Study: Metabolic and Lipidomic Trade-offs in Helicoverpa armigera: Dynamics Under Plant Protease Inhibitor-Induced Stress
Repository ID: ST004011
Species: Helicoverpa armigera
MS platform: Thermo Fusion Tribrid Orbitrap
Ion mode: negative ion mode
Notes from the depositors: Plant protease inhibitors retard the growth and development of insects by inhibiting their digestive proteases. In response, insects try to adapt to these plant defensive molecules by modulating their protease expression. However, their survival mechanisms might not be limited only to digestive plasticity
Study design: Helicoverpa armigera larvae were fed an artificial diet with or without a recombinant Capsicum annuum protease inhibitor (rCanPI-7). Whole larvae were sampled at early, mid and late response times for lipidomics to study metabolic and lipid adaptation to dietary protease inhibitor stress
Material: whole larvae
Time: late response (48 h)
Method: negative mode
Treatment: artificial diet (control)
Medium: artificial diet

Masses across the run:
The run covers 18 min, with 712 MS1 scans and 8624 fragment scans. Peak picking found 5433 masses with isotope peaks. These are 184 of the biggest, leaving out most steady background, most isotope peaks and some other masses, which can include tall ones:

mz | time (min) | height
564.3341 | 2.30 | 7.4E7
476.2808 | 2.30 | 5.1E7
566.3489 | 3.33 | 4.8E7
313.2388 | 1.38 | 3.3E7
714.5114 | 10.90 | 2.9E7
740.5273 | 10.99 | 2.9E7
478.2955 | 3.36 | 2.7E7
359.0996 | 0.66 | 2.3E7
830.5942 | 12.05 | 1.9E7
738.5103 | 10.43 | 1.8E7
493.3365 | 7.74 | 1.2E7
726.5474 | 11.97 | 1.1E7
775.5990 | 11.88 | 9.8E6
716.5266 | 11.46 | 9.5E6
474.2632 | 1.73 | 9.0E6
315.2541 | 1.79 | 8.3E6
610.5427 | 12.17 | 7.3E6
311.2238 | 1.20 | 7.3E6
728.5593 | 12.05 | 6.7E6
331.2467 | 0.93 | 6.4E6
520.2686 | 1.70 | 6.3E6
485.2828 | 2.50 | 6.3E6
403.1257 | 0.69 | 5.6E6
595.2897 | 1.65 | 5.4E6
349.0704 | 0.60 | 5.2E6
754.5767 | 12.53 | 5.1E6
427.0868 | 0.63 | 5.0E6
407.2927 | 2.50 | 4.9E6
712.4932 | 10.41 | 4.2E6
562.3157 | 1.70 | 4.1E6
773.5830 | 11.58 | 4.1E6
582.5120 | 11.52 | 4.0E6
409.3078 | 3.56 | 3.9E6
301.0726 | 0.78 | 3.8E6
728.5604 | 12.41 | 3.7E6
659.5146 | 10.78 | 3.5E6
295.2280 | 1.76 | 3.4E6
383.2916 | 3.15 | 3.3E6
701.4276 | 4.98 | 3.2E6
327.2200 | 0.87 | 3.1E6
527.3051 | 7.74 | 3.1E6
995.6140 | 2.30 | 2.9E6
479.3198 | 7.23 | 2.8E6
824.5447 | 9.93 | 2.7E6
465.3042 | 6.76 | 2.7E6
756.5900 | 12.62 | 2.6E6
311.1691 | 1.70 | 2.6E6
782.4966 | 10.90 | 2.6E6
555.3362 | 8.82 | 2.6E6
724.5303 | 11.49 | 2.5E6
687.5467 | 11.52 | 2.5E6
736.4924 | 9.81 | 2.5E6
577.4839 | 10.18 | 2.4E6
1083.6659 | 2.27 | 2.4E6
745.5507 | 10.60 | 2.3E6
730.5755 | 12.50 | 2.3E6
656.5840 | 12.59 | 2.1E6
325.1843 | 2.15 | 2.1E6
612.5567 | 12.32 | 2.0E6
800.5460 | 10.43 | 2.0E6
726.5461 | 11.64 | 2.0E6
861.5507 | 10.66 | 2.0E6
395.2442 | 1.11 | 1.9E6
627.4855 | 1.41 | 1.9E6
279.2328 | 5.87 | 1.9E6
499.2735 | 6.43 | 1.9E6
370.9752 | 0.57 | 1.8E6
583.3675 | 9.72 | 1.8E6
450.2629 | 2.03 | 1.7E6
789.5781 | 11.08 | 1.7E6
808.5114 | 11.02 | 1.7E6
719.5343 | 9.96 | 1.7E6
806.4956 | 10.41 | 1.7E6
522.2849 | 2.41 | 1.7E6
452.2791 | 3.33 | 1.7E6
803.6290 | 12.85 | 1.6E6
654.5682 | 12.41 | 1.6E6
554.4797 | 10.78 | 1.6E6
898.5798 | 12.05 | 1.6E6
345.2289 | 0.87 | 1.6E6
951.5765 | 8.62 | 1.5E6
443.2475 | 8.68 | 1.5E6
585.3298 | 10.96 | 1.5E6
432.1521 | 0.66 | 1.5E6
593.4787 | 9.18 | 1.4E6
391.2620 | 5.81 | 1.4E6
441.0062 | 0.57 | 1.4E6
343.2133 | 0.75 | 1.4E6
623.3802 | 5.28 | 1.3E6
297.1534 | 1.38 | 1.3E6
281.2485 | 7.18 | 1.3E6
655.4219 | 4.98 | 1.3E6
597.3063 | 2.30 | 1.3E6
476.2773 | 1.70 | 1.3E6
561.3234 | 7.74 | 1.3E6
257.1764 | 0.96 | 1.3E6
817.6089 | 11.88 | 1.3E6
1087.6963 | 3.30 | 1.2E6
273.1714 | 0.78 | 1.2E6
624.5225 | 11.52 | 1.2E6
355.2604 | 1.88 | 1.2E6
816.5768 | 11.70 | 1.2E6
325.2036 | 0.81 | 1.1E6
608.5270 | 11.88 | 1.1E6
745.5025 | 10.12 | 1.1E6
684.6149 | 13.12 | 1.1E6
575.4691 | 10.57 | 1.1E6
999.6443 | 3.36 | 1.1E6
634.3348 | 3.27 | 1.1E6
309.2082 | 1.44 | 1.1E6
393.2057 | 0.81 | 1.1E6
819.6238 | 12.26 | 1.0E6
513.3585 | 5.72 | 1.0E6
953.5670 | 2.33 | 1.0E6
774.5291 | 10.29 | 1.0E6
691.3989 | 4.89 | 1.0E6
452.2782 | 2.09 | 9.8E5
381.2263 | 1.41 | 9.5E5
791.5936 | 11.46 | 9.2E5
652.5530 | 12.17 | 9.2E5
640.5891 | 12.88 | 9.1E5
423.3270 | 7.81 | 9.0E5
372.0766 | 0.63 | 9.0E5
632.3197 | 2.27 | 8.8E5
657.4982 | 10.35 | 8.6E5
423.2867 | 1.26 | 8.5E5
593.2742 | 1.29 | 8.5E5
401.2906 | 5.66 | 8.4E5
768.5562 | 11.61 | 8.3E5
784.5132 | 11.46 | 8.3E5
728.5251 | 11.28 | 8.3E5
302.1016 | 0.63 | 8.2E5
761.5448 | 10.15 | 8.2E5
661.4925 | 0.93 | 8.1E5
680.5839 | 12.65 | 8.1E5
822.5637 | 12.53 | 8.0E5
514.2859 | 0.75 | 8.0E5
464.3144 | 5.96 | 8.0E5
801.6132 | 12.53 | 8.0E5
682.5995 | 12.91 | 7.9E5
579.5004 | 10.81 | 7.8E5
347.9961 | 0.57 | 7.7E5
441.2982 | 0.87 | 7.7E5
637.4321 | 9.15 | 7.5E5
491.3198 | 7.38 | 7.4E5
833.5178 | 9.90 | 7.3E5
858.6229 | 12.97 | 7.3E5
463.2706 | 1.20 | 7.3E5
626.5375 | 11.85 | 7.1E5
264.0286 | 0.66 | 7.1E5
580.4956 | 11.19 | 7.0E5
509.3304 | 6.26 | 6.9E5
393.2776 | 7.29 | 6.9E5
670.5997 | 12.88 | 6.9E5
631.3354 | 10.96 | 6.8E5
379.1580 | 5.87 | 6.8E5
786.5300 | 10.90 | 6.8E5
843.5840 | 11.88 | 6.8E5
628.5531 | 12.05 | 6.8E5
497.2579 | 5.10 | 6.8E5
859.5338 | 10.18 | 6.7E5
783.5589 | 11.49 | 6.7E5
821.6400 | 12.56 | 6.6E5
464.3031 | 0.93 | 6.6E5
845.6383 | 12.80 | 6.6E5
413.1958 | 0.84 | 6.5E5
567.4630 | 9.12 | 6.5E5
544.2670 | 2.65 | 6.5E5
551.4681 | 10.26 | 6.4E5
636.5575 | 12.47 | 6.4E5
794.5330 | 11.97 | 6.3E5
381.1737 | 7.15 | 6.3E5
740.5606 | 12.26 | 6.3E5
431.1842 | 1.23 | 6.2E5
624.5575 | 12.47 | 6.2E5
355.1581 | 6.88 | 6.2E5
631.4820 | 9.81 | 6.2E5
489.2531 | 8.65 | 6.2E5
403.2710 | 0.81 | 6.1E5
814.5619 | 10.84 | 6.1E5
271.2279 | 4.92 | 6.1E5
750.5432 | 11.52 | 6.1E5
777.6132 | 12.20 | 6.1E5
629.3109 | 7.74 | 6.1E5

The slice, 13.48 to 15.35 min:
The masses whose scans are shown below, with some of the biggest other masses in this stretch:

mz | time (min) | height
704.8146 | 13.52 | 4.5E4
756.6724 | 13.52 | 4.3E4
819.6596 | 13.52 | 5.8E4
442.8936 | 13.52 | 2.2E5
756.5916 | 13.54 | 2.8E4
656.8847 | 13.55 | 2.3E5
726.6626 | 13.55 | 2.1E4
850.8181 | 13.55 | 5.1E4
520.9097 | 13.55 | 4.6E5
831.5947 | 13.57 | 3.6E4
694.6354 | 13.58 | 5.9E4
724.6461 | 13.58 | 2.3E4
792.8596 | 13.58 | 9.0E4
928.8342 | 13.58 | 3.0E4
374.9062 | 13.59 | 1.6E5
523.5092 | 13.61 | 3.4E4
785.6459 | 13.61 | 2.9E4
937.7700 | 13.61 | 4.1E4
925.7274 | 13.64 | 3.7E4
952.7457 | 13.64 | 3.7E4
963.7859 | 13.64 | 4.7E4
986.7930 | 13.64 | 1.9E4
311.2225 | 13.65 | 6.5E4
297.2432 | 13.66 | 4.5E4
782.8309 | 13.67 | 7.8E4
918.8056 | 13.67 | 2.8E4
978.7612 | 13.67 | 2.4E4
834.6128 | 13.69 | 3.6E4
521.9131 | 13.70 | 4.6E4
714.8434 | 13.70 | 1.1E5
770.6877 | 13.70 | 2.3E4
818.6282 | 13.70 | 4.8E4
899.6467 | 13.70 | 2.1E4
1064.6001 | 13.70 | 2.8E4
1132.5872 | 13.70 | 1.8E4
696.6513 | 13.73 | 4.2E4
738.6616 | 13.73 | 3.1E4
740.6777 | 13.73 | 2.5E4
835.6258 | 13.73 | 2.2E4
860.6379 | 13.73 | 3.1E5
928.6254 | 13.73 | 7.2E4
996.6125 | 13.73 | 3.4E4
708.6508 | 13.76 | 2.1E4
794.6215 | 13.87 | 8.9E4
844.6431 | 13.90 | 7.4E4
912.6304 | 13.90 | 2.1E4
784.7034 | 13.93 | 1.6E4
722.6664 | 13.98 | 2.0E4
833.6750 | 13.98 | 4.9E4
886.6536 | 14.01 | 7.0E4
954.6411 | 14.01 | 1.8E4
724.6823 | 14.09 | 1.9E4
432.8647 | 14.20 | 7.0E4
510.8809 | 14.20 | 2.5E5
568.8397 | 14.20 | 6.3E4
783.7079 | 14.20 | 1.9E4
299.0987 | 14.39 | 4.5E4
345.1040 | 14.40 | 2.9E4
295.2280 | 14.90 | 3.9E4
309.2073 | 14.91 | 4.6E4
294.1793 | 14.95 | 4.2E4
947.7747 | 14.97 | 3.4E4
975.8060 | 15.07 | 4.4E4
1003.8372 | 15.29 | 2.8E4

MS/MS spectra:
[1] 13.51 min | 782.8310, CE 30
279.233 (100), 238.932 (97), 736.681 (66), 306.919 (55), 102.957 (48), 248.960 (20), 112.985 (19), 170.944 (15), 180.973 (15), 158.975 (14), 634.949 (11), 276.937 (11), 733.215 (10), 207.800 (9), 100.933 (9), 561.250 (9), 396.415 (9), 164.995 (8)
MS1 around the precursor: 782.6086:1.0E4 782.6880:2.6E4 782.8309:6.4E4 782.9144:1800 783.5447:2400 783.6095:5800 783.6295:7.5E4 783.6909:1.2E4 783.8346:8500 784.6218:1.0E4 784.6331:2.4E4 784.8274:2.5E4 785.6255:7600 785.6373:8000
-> Probably not a sample metabolite as such: salt cluster ion, C11H11O22ClNa11-.

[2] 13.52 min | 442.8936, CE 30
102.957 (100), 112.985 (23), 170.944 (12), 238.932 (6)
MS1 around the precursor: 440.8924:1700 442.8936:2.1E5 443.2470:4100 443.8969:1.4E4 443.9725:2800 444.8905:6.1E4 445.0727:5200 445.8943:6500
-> Reads as inorganic or metal-containing ion.

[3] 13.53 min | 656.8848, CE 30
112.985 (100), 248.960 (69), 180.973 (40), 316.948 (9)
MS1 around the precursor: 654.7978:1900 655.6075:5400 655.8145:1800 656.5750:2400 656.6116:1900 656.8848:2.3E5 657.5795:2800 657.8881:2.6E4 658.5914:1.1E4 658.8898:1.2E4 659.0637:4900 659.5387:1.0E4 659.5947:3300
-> Reads as inorganic or metal-containing ion.

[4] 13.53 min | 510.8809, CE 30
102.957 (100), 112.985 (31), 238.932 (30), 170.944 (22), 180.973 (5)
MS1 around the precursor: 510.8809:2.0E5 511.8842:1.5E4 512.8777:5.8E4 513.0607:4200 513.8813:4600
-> Reads as inorganic or metal-containing ion.

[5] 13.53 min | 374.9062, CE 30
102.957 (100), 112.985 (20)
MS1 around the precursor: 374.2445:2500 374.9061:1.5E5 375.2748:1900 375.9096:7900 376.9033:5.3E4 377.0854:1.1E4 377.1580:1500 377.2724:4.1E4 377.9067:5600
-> Probably not a sample metabolite as such: salt cluster ion, C5H5O10ClNa5-.

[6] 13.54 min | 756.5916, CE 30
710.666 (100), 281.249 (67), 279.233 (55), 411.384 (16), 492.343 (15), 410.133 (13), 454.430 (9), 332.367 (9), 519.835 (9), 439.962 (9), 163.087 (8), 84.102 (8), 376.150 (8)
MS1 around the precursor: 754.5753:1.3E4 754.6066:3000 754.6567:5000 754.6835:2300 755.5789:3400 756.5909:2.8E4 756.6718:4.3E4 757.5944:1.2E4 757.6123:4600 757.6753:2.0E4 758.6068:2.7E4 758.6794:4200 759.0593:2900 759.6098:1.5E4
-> Best ion formula, uncertain: C43H83NO7P-. Class: Glycerophospholipids. The spectrum may be mixed.
Peaks:
  492.343 = C25H51NO6P-
  411.384 = C26H51O3-
  281.249 = C18H33O2-
  279.233 = C18H31O2-

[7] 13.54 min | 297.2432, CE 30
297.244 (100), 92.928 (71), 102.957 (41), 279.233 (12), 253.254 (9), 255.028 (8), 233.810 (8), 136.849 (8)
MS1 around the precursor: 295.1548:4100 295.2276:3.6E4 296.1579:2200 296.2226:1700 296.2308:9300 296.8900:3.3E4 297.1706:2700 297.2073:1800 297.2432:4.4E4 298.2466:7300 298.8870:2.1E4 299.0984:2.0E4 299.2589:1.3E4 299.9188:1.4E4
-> Reads as inorganic or metal-containing ion.

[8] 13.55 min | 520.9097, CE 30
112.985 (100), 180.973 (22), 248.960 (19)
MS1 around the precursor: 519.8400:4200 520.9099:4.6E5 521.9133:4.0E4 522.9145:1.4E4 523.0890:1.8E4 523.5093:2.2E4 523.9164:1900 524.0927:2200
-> Reads as inorganic or metal-containing ion.

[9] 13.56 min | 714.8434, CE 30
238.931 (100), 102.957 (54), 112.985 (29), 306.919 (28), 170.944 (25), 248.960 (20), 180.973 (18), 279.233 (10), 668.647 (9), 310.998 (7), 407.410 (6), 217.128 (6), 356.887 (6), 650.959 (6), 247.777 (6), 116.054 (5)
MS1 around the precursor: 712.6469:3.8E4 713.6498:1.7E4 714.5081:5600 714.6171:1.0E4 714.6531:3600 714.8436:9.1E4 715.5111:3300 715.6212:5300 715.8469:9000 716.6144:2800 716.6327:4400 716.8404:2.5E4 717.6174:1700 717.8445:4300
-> Probably not a sample metabolite as such: salt cluster ion, C10H10O20ClNa10-.

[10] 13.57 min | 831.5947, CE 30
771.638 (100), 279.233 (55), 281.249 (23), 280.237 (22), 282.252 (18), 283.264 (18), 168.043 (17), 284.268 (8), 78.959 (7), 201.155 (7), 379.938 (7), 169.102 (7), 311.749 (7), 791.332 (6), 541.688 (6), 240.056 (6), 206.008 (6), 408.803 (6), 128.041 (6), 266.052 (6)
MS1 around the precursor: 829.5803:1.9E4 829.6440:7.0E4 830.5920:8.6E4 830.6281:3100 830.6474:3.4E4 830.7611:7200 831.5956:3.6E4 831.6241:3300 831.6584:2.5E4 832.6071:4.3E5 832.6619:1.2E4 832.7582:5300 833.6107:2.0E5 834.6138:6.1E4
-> The ion is C45H85NO10P-. The selected precursor is its M+1 isotope peak.

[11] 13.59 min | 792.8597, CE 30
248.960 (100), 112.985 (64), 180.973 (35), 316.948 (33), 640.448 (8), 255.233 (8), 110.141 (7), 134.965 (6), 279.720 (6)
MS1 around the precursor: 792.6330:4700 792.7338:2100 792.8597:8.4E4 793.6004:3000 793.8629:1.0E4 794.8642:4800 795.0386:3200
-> Probably not a sample metabolite as such: salt cluster ion, C12H8O20F6Na9-.

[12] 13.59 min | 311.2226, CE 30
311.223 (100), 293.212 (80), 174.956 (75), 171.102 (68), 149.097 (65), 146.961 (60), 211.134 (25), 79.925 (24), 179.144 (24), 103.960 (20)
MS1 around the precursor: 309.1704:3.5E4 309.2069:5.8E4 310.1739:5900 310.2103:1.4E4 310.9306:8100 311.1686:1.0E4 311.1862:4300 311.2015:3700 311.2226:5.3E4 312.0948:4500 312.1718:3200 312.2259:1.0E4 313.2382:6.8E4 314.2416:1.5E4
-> Best ion formula, uncertain: C18H31O4-.
Peaks:
  311.223 = precursor
  293.212 = C18H29O3- (H2O lost)
  211.134 = C12H19O3-
  179.144 = C12H19O-
  171.102 = C9H15O3-
  149.097 = C10H13O-

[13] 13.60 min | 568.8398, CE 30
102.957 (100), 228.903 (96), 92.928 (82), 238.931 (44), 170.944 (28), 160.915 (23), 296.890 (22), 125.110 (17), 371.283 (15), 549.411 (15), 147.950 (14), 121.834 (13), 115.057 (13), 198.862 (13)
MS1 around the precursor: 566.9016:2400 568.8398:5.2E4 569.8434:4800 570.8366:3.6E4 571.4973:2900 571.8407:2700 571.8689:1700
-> Reads as inorganic or metal-containing ion.

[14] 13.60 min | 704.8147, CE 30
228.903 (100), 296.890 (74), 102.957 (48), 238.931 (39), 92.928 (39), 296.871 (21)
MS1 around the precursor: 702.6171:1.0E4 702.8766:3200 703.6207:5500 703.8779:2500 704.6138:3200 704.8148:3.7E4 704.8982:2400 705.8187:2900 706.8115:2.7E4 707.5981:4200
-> Probably not a sample metabolite as such: salt cluster ion, C9H9O18Cl2Na10-.

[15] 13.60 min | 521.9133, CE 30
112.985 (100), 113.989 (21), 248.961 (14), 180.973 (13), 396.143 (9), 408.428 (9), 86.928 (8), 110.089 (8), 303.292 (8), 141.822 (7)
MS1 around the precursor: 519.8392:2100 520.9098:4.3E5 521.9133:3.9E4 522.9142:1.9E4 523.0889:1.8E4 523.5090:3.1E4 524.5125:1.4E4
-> Reads as inorganic or metal-containing ion. A better scan would help confirm this.

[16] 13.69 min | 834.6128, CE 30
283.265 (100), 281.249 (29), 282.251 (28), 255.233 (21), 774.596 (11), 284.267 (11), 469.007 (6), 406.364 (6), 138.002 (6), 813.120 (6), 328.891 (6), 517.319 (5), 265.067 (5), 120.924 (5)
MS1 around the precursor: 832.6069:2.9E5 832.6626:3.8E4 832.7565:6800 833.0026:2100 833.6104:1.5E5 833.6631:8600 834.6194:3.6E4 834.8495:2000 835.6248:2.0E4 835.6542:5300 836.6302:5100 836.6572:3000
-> Probably PC 36:1, C44H86NO8P, as [M+HCOO]-. The selected precursor is its M+2 isotope peak.

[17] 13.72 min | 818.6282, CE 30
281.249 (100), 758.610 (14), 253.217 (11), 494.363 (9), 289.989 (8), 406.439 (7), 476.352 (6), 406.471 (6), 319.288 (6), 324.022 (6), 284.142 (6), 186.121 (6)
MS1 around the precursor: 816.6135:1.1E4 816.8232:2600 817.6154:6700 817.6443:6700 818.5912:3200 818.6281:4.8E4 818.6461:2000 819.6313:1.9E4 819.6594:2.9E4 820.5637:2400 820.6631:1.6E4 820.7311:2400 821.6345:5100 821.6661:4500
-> Tentatively the lipid PC O-36:1 (C44H88NO7P, [M+HCOO]-).
Peaks:
  758.610 = C43H85NO7P- (C2H4O2 lost)
  494.363 = C25H53NO6P-
  476.352 = C25H51NO5P-
  406.439 = C28H56N-
  284.142 = C14H23NO3P-
  281.249 = C18H33O2-
  253.217 = C16H29O2-

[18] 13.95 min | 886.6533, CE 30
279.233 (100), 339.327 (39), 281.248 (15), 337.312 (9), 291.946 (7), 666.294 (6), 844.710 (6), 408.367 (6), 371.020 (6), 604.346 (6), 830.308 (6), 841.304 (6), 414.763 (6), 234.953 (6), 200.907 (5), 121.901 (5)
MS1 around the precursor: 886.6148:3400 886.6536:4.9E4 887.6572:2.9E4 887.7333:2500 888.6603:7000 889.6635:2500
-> Ion C49H93NO10P-, likely [M+HCOO]- of C48H92NO8P; structure open. Class: Glycerophospholipids.
Peaks:
  339.327 = C22H43O2-
  337.312 = C22H41O2-
  281.248 = C18H33O2-
  279.233 = C18H31O2-

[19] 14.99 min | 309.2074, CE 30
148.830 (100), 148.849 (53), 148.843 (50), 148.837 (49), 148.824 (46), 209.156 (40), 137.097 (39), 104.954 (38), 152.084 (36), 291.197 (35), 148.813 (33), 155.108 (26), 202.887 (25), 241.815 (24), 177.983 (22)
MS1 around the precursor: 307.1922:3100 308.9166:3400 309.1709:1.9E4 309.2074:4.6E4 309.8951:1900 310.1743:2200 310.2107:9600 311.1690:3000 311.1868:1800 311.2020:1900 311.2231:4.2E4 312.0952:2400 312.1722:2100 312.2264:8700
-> The ion is C18H29O4-. Much of the strong signal is not assigned to this ion.

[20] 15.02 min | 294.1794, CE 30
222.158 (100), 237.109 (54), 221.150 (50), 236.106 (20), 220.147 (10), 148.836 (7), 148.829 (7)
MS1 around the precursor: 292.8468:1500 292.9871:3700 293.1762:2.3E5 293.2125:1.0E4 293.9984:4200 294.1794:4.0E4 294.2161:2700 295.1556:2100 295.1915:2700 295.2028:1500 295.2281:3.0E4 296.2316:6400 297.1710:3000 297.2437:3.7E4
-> The ion is C17H25O4-. The selected precursor is its M+1 isotope peak.

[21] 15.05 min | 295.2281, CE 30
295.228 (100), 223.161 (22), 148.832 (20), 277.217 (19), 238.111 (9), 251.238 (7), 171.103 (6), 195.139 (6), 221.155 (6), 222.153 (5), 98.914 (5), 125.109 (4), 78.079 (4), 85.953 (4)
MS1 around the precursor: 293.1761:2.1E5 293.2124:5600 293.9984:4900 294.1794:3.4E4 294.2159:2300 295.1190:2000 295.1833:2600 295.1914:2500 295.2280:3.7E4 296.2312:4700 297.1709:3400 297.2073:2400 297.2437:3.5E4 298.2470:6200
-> The ion is C18H31O3-.

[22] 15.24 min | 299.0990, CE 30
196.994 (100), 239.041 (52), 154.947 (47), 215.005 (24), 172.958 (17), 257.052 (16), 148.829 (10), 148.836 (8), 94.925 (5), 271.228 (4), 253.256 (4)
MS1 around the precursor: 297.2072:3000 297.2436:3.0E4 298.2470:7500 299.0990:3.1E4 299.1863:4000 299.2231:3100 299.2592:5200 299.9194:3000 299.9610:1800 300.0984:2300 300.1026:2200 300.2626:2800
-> Candidate ion formulas, none certain: C14H20ClN2OS- 0.25. Losses from the precursor: C3H6 to 257.052.

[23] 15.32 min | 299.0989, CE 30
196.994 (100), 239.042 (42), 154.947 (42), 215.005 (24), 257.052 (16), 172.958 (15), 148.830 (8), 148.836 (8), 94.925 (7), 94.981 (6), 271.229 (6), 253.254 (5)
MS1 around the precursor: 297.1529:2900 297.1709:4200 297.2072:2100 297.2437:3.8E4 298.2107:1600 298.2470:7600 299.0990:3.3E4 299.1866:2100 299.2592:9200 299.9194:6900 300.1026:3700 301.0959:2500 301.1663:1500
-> Best ion formula, uncertain: C10H19O10-. A better scan would help confirm this.
Peaks:
  257.052 = C7H13O10- (C3H6 lost)
  239.042 = C7H11O9- (C3H8O lost)

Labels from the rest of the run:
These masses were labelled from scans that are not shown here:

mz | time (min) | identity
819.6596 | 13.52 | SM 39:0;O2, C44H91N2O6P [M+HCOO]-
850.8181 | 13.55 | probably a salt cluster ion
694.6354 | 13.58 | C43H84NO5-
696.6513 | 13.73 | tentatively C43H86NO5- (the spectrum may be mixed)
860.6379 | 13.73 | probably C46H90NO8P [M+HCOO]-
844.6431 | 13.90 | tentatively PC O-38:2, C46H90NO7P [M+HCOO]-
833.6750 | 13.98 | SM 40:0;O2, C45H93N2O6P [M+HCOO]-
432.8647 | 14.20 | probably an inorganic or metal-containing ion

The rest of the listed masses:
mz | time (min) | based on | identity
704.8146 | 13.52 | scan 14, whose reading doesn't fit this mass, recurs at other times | unknown (perhaps background, or a peak's tail)
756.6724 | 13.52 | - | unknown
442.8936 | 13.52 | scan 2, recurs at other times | probably an inorganic or metal-containing ion (perhaps background, or a peak's tail)
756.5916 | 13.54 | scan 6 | tentatively C43H83NO7P- (the spectrum may be mixed)
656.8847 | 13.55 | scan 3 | probably an inorganic or metal-containing ion
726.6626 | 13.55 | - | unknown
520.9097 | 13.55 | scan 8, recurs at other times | probably an inorganic or metal-containing ion (perhaps background, or a peak's tail)
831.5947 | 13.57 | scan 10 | perhaps an isotope peak of C45H85NO10P-
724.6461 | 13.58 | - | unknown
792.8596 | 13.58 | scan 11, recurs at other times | probably a salt cluster ion (perhaps background, or a peak's tail)
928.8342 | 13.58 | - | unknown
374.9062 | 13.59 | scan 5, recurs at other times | probably a salt cluster ion (perhaps background, or a peak's tail)
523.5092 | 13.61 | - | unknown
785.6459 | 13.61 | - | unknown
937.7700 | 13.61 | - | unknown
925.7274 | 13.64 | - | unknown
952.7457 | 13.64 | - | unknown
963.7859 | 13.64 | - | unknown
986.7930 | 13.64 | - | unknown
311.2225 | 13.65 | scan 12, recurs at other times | tentatively C18H31O4- (perhaps background, or a peak's tail)
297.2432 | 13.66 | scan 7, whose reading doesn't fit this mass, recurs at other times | unknown (perhaps background, or a peak's tail)
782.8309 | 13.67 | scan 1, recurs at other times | probably a salt cluster ion (perhaps background, or a peak's tail)
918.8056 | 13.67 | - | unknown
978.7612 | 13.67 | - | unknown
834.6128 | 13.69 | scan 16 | perhaps an isotope peak of C45H87NO10P-
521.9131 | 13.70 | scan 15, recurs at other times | probably an inorganic or metal-containing ion (perhaps background, or a peak's tail)
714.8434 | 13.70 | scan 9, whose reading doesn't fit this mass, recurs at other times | unknown (perhaps background, or a peak's tail)
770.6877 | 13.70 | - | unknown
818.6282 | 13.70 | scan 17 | tentatively PC O-36:1, C44H88NO7P [M+HCOO]-
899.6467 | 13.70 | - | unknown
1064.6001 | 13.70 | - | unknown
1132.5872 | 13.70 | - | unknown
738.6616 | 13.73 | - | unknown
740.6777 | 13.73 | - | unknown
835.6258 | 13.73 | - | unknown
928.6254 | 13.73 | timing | probably [M+HCOO+HCOONa]- of the molecule that gives 860.6379 (C46H90NO8P)
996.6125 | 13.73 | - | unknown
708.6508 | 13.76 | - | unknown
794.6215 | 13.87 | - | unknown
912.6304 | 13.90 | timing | probably [M+HCOO+HCOONa]- of the molecule that gives 844.6431 (tentatively PC O-38:2)
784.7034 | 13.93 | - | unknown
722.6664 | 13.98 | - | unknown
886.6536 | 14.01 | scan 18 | probably C48H92NO8P [M+HCOO]-
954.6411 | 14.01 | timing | probably [M+HCOO+HCOONa]- of the molecule that gives 886.6536 (C48H92NO8P)
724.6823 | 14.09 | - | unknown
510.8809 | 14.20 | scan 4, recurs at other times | probably an inorganic or metal-containing ion (perhaps background, or a peak's tail)
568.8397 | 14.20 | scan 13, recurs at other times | probably an inorganic or metal-containing ion (perhaps background, or a peak's tail)
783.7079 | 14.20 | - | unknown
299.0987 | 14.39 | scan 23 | tentatively C10H19O10-
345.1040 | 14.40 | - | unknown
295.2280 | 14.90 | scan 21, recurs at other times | probably C18H31O3- (perhaps background, or a peak's tail)
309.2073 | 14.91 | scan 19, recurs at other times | probably C18H29O4- (the spectrum may be mixed) (perhaps background, or a peak's tail)
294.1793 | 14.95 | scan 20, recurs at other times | perhaps an isotope peak of C17H25O4- (perhaps background, or a peak's tail)
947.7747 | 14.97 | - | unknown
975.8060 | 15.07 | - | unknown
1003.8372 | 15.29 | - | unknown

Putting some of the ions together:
- At 13.73 min, 2 masses probably come from one molecule, C46H90NO8P: 860.6379 [M+HCOO]- and 928.6254 [M+HCOO+HCOONa]-.
- At 13.90 min, 2 masses probably come from one molecule, tentatively PC O-38:2 (C46H90NO7P): 844.6431 [M+HCOO]- and 912.6304 [M+HCOO+HCOONa]-.
- At 14.01 min, 2 masses probably come from one molecule, C48H92NO8P: 886.6536 [M+HCOO]- and 954.6411 [M+HCOO+HCOONa]-.